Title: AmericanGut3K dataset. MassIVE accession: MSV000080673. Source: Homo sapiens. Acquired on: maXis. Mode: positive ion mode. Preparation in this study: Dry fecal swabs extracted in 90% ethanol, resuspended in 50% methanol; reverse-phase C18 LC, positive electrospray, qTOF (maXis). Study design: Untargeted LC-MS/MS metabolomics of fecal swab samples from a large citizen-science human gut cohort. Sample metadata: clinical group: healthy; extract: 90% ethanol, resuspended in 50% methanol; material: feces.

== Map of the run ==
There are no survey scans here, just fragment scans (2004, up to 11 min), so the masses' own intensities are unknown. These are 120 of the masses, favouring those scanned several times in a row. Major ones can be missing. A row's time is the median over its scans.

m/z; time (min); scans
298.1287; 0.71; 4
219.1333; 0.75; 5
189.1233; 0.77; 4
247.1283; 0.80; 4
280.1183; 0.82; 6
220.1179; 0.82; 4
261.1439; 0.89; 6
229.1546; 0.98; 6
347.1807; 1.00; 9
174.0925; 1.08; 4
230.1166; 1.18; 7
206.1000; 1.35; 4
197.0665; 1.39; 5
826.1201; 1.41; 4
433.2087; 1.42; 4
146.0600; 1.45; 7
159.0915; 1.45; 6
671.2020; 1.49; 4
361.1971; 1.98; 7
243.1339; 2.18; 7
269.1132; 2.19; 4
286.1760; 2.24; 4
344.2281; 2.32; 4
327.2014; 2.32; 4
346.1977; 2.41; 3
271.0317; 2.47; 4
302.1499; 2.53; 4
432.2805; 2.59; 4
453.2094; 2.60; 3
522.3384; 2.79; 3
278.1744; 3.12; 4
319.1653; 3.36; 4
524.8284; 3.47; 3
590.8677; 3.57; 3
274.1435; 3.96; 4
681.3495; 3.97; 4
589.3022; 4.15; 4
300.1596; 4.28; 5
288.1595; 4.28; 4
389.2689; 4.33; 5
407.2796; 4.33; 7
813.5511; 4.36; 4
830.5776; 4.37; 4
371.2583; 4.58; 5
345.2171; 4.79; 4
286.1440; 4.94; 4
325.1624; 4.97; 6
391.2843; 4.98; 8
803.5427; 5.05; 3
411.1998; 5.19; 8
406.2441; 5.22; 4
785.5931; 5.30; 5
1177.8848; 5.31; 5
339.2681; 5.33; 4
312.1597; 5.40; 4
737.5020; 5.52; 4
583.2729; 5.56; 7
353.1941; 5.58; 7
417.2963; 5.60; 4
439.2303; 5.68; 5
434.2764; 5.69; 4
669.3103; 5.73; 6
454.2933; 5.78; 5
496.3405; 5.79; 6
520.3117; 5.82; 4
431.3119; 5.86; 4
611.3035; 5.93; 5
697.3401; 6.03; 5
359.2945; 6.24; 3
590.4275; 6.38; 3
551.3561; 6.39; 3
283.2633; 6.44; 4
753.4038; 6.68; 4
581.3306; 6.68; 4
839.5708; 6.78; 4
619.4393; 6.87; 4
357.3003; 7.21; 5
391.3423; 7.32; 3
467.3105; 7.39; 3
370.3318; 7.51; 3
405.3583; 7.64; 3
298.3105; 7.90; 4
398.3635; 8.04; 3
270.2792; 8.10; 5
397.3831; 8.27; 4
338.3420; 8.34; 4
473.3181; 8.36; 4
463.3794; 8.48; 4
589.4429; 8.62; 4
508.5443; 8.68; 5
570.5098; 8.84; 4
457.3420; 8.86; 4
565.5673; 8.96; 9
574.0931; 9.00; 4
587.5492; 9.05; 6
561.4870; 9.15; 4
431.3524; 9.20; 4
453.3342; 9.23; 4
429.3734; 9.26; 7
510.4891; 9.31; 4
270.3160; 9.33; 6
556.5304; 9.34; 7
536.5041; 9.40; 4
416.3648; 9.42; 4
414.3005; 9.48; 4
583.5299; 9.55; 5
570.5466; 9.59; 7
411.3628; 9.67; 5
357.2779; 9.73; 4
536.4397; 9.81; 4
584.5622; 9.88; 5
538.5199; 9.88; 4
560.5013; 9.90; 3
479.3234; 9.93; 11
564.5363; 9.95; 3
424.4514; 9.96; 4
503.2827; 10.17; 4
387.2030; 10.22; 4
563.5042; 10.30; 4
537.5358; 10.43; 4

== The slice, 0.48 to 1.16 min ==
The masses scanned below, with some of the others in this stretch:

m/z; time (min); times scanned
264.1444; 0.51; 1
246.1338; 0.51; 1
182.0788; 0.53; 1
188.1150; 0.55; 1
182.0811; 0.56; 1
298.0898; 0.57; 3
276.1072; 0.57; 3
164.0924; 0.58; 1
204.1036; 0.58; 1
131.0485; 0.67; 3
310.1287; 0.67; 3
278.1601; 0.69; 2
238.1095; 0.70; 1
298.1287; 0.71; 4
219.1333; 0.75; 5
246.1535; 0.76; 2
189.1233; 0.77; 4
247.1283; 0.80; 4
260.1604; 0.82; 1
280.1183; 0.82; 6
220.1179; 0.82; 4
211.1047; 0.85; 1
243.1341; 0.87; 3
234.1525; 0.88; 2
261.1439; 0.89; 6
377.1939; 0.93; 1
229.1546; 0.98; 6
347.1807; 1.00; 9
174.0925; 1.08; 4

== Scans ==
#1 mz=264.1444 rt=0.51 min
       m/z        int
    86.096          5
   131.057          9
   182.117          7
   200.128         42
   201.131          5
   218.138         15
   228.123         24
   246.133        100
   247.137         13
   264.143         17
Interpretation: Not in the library, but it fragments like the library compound (CC(C)CC(NC(C=O)C(O)C(O)C(O)CO)C(=O)O) offset by -30.0106 = -CH2O. Ion C11H22NO6+, neutral C11H21NO6. The formula is firmer than the structure.
Peak formulas, by exact mass: 86.096: C5H12N+; 182.117: C10H16NO2+; 200.128: C10H18NO3+ (CH2O2 + H2O lost); 218.138: C10H20NO4+ (CH2O2 lost); 228.123: C11H18NO4+ (2 H2O lost); 246.133: C11H20NO5+ (H2O lost); 264.143: precursor

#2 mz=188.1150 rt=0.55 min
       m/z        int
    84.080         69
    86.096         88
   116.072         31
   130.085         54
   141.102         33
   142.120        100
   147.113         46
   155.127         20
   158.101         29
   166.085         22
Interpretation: Small ions: 147.113 C6H15N2O2+, 141.102 C7H13N2O+, 86.096 C5H12N+, 84.080 C5H10N+. No formula scored well. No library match.

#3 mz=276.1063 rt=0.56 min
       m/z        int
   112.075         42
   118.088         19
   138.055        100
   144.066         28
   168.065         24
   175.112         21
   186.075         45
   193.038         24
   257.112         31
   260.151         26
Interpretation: Ion formula probably C11H18NO7+. A better scan would help confirm this. Estimated probability 0.83.
Peak formulas, by exact mass: 112.075: C6H10NO+; 138.055: C7H8NO2+; 168.065: C8H10NO3+; 186.075: C8H12NO4+ (C3H6O3 lost)

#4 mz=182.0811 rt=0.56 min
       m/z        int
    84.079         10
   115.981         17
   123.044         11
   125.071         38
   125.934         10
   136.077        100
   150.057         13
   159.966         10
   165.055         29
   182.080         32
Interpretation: Composition C9H12NO3+; not identified further.

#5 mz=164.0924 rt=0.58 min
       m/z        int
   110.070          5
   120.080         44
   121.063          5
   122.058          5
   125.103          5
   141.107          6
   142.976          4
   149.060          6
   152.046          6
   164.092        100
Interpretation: Small ions: 120.080 C8H10N+, 110.070 C5H8N3+. No formula scored well. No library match.

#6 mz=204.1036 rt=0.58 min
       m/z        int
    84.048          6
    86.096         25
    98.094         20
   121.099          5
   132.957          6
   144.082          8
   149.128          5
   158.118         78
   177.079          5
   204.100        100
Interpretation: Neutral losses: C2H4O2 to 144.082. Small ions: 158.118 C8H16NO2+, 86.096 C5H12N+. No formula scored well. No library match.

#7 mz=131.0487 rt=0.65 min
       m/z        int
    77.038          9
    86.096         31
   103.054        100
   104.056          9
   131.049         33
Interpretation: Neutral losses: CO to 103.054. Small ions: 103.054 C8H7+, 77.038 C6H5+. No formula scored well. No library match.

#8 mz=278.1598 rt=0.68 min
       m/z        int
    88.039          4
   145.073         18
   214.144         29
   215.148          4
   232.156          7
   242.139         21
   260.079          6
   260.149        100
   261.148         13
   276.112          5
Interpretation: Ion C12H24NO6+, likely [M+H]+ of C12H23NO6; structure open. Estimated probability 0.95.
Peak formulas, by exact mass: 88.039: C3H6NO2+; 214.144: C11H20NO3+ (CH2O2 + H2O lost); 242.139: C12H20NO4+ (2 H2O lost); 260.149: C12H22NO5+ (H2O lost)

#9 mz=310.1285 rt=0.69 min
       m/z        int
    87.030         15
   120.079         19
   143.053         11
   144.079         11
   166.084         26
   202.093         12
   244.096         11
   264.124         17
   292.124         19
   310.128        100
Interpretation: Ion formula probably C15H20NO6+. This ion alone may not settle the call.

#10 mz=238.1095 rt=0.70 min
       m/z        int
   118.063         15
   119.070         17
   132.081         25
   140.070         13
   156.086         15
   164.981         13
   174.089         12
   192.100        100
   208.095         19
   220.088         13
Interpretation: Small ions: 119.070 C5H11O3+. No formula scored well. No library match.

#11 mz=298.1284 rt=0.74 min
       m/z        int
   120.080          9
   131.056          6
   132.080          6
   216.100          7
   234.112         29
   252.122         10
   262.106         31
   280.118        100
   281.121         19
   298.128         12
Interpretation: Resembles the [M+H]+ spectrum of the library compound (O=CC(NC(Cc1ccccc1)C(=O)O)C(O)C(O)C(O)CO, m/z 328.1391); the precursor differs by -CH2O. So [M+H]+ of C14H19NO6. The link is tentative.
Peak formulas, by exact mass: 120.080: C8H10N+; 132.080: C9H10N+; 216.100: C13H14NO2+; 234.112: C13H16NO3+ (CH2O2 + H2O lost); 252.122: C13H18NO4+ (CH2O2 lost); 262.106: C14H16NO4+ (2 H2O lost); 280.118: C14H18NO5+ (H2O lost); 298.128: precursor

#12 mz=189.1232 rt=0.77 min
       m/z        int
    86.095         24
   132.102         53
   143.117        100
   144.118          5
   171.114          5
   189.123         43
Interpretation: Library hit: Gly-Leu; C8H16N2O3; [M+H]+; CC(C)CC(NC(=O)CN)C(=O)O. No standard was run, so an isomer is possible.
Peak formulas, by exact mass: 132.102: C6H14NO2+ (C2H3NO lost); 143.117: C7H15N2O+ (CH2O2 lost); 189.123: precursor

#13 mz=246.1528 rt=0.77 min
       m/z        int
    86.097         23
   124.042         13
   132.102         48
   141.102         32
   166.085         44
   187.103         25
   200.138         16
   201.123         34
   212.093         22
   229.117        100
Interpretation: Small ions: 132.102 C6H14NO2+. No formula scored well. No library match.

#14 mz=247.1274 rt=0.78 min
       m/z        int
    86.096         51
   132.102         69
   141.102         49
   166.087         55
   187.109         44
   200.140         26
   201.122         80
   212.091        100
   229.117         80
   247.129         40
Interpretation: Tentatively aspartylleucine, CC(C)CC(NC(=O)C(N)CC(=O)O)C(=O)O or a related isomer (C10H18N2O5, [M+H]+). Estimated probability 0.59. Likely class: Carboxylic acids and derivatives.
Peak formulas, by exact mass: 86.096: C5H12N+; 132.102: C6H14NO2+; 141.102: C7H13N2O+; 166.087: C9H12NO2+; 201.122: C9H17N2O3+ (CH2O2 lost); 212.091: C10H14NO4+ (H2O + NH3 lost); 229.117: C10H17N2O4+ (H2O lost); 247.129: precursor

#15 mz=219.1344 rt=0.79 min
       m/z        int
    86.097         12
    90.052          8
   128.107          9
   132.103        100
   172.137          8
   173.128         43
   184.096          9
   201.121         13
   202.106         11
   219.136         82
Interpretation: Neutral losses: NH3 to 202.106, CH2O2 to 173.128. Small ions: 173.128 C8H17N2O2+, 128.107 C7H14NO+, 86.097 C5H12N+. No formula scored well. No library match.

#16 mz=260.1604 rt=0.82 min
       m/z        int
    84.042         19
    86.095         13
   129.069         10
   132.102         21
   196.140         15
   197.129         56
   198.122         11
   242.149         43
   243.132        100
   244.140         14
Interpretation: Ion C11H22N3O4+, likely [M+H]+ of C11H21N3O4; structure open. Estimated probability 0.78. Likely class: Carboxylic acids and derivatives.
Peak formulas, by exact mass: 86.095: C5H12N+; 129.069: C10H9+; 132.102: C6H14NO2+; 197.129: C10H17N2O2+ (CH5NO2 lost); 242.149: C11H20N3O3+ (H2O lost); 243.132: C11H19N2O4+ (NH3 lost)
Candidates, with the chance of each: 0.13 Pyroglutamylleucine, CC(C)CC(NC(=O)C1CCC(=O)N1)C(=O)O as [M+NH4]+; 0.05 CC(C)CC(NC(=O)CCC(N)C(N)=O)C(=O)O as [M+H]+ (in silico); 0.03 Gln-Leu, CC(C)CC(NC(=O)C(N)CCC(N)=O)C(=O)O as [M+H]+; 0.79 not listed

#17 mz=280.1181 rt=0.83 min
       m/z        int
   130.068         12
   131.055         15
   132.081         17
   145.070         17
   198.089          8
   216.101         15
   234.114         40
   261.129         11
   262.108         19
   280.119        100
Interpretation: Neutral losses: H2O to 262.108, CH2O2 + H2O to 216.101. No formula scored well. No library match.

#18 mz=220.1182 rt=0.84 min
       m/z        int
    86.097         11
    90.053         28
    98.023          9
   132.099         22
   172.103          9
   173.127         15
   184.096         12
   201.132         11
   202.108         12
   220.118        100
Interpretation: Composition C9H18NO5+; not identified further.

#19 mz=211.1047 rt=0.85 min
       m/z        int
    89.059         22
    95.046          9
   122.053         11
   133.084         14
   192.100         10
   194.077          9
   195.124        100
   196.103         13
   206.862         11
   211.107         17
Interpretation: Elutes with scan 12, and the two masses fit one molecule, C8H16N2O3, as [M+H]+ there and [M+Na]+ here. The ion is then C8H16N2NaO3+.

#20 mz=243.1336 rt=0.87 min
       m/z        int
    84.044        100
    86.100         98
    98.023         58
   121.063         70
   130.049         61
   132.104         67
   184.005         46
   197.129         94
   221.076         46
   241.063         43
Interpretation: Comes out with scan 16, and together they fit one molecule, C11H21N3O4, as [M+H]+ there and [M+H-NH3]+ here. That would make the ion C11H19N2O4+.

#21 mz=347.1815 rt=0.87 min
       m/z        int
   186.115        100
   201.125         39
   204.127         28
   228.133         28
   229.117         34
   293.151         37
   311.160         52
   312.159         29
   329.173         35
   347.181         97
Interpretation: Ion formula probably C15H27N2O7+. The call may need more than this one scan.

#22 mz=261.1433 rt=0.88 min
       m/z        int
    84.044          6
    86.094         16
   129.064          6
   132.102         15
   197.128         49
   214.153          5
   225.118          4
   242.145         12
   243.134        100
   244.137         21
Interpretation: Ion C11H21N2O5+, likely [M+H]+ of C11H20N2O5; structure open. A better scan would help confirm this. Estimated probability 0.89.
Peak formulas, by exact mass: 84.044: C4H6NO+; 132.102: C6H14NO2+; 197.128: C10H17N2O2+ (CH2O2 + H2O lost); 243.134: C11H19N2O4+ (H2O lost)
Candidates for C11H20N2O5 [M+H]+, with the chance of each: 0.26 gamma-Glutamylleucine, CC(C)CC(NC(=O)CCC(N)C(=O)O)C(=O)O; 0.06 Glu-Leu, CC(C)CC(NC(=O)C(N)CCC(=O)O)C(=O)O; 0.03 gamma-Glu-Ile, CCC(C)C(NC(=O)CCC(N)C(=O)O)C(=O)O; 0.65 not listed

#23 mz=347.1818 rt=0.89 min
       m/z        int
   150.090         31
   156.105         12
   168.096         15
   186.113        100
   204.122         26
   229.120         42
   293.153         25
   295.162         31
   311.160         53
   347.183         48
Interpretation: Ion formula probably C15H27N2O7+. The call may need more than this one scan. Estimated probability 0.76.
Peak formulas, by exact mass: 150.090: C9H12NO+; 186.113: C9H16NO3+; 204.122: C9H18NO4+; 311.160: C15H23N2O5+ (2 H2O lost); 347.183: precursor

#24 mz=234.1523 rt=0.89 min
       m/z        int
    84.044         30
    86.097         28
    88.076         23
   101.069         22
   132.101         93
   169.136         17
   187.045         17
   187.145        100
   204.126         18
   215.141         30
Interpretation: No formula scored well. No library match.

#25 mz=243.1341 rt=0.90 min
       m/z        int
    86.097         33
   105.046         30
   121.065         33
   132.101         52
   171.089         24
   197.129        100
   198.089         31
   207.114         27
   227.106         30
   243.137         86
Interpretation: Comes out with scan 16, and together they fit one molecule, C11H21N3O4, as [M+H]+ there and [M+H-NH3]+ here. That would make the ion C11H19N2O4+.

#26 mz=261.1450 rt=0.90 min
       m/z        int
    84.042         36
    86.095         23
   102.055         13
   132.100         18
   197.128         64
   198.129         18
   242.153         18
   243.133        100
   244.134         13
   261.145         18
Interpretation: Ion C11H21N2O5+, likely [M+H]+ of C11H20N2O5; structure open. Estimated probability 0.92. Likely class: Carboxylic acids and derivatives. A better scan would help confirm this.
Peak formulas, by exact mass: 86.095: C5H12N+; 102.055: C4H8NO2+; 197.128: C10H17N2O2+ (CH2O2 + H2O lost); 243.133: C11H19N2O4+ (H2O lost); 261.145: precursor
Candidates for C11H20N2O5 [M+H]+, with the chance of each: 0.29 gamma-Glutamylleucine, CC(C)CC(NC(=O)CCC(N)C(=O)O)C(=O)O; 0.06 Glu-Leu, CC(C)CC(NC(=O)C(N)CCC(=O)O)C(=O)O; 0.03 gamma-Glu-Ile, CCC(C)C(NC(=O)CCC(N)C(=O)O)C(=O)O; 0.62 not listed

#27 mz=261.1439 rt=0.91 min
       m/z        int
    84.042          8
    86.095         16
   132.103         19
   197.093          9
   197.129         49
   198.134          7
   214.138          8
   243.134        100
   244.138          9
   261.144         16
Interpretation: Ion C11H21N2O5+, likely [M+H]+ of C11H20N2O5; structure open. Estimated probability 0.92. Likely class: Carboxylic acids and derivatives. A better scan would help confirm this.
Peak formulas, by exact mass: 243.134: C11H19N2O4+ (H2O lost); 261.144: precursor
Candidates for C11H20N2O5 [M+H]+, with the chance of each: 0.29 gamma-Glutamylleucine, CC(C)CC(NC(=O)CCC(N)C(=O)O)C(=O)O; 0.06 Glu-Leu, CC(C)CC(NC(=O)C(N)CCC(=O)O)C(=O)O; 0.03 gamma-Glu-Ile, CCC(C)C(NC(=O)CCC(N)C(=O)O)C(=O)O; 0.62 not listed

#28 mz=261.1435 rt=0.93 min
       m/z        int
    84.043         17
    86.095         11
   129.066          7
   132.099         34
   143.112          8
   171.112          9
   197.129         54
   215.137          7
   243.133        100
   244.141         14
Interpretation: Ion C11H21N2O5+, likely [M+H]+ of C11H20N2O5; structure open. A better scan would help confirm this. Estimated probability 0.92.
Peak formulas, by exact mass: 84.043: C4H6NO+; 86.095: C5H12N+; 129.066: C5H9N2O2+; 171.112: C8H15N2O2+ (C3H6O3 lost); 243.133: C11H19N2O4+ (H2O lost)
Candidates for C11H20N2O5 [M+H]+, with the chance of each: 0.29 gamma-Glutamylleucine, CC(C)CC(NC(=O)CCC(N)C(=O)O)C(=O)O; 0.06 Glu-Leu, CC(C)CC(NC(=O)C(N)CCC(=O)O)C(=O)O; 0.03 gamma-Glu-Ile, CCC(C)C(NC(=O)CCC(N)C(=O)O)C(=O)O; 0.62 not listed

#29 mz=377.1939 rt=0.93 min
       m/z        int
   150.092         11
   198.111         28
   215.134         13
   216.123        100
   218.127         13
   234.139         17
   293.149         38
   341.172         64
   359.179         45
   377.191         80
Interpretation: Neutral losses: 2 H2O to 341.172. No formula scored well. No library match.

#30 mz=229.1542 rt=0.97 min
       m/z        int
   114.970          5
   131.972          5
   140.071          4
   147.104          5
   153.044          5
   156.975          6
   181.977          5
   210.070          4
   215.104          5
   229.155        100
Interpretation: Ion formula probably C11H21N2O3+. A better scan would help confirm this.

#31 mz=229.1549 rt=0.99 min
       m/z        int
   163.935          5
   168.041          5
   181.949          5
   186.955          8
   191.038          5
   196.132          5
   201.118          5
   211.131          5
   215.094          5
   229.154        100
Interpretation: Ion formula probably C11H21N2O3+. A better scan would help confirm this.

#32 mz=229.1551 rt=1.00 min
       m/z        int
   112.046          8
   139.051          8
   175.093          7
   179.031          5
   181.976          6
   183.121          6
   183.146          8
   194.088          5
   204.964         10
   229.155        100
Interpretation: Ion formula probably C11H21N2O3+. A better scan would help confirm this.

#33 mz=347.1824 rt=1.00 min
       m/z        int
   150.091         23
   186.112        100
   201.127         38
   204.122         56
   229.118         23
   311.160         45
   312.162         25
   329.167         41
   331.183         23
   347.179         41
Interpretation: Neutral losses: 2 H2O to 311.160. Small ions: 150.091 C9H12NO+. No formula scored well. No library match.

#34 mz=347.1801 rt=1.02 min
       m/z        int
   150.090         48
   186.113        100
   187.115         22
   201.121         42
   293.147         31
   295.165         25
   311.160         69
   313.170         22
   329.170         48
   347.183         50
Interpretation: Neutral losses: 3 H2O to 293.147, C6H10O4 to 201.121. No formula scored well. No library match.

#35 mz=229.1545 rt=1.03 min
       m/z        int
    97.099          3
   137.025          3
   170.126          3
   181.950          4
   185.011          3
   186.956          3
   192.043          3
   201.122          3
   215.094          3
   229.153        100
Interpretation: Ion formula probably C11H21N2O3+. A better scan would help confirm this.

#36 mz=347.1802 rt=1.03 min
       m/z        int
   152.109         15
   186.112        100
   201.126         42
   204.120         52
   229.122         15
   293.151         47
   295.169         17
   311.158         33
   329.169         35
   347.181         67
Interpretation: Neutral losses: H2O to 329.169, 2 H2O to 311.158. No formula scored well. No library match.

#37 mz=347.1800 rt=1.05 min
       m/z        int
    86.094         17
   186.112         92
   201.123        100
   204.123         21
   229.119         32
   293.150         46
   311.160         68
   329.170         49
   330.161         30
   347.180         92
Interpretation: Ranked ion formulas (unconfirmed): C15H27N2O7+, score 0.60. Top candidate: [M+H]+ of C15H26N2O7. Under C15H27N2O7+: peaks explained: 329.170 C15H25N2O6+, 311.160 C15H23N2O5+, 293.150 C15H21N2O4+, 204.123 C9H18NO4+, 201.123 C9H17N2O3+, 186.112 C9H16NO3+. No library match.

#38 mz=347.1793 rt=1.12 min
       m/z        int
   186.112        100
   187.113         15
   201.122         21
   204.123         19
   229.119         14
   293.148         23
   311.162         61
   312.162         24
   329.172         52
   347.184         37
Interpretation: Neutral losses: 3 H2O to 293.148. No formula scored well. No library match.

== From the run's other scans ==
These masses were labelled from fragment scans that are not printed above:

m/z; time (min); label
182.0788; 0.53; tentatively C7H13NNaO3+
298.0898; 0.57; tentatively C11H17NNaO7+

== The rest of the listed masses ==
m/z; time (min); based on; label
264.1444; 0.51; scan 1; C11H22NO6+
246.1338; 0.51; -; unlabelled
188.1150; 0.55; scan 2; unlabelled
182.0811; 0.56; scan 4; probably C9H12NO3+
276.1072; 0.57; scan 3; tentatively C11H18NO7+
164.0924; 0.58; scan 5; unlabelled
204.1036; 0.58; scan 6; unlabelled
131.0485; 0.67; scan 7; unlabelled
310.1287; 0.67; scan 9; tentatively C15H20NO6+
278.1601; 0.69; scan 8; probably C12H23NO6 [M+H]+
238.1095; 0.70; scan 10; unlabelled
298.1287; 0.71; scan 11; probably C14H19NO6 [M+H]+
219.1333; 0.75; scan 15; unlabelled
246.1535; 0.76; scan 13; unlabelled
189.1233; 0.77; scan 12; putatively Gly-Leu or an isomer, C8H16N2O3 [M+H]+
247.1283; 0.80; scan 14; tentatively aspartylleucine or an isomer, C10H18N2O5 [M+H]+
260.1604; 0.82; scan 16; probably C11H21N3O4 [M+H]+
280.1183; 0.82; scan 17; unlabelled
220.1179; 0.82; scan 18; probably C9H18NO5+
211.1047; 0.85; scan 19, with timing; probably [M+Na]+ of the molecule that gives 189.1233 (putatively Gly-Leu or an isomer)
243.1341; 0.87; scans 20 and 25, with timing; probably [M+H-NH3]+ of the molecule that gives 260.1604 (C11H21N3O4)
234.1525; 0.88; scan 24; unlabelled
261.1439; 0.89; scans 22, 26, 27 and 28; probably C11H20N2O5 [M+H]+
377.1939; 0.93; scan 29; unlabelled
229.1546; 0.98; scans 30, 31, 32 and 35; tentatively C11H21N2O3+
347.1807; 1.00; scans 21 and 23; tentatively C15H27N2O7+
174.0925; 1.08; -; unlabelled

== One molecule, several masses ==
- At 0.77 min, 2 masses probably come from one molecule, putatively Gly-Leu or an isomer (C8H16N2O3): 189.1233 [M+H]+ and 211.1047 [M+Na]+.
- At 0.82 min, 2 masses probably come from one molecule, C11H21N3O4: 260.1604 [M+H]+ and 243.1341 [M+H-NH3]+.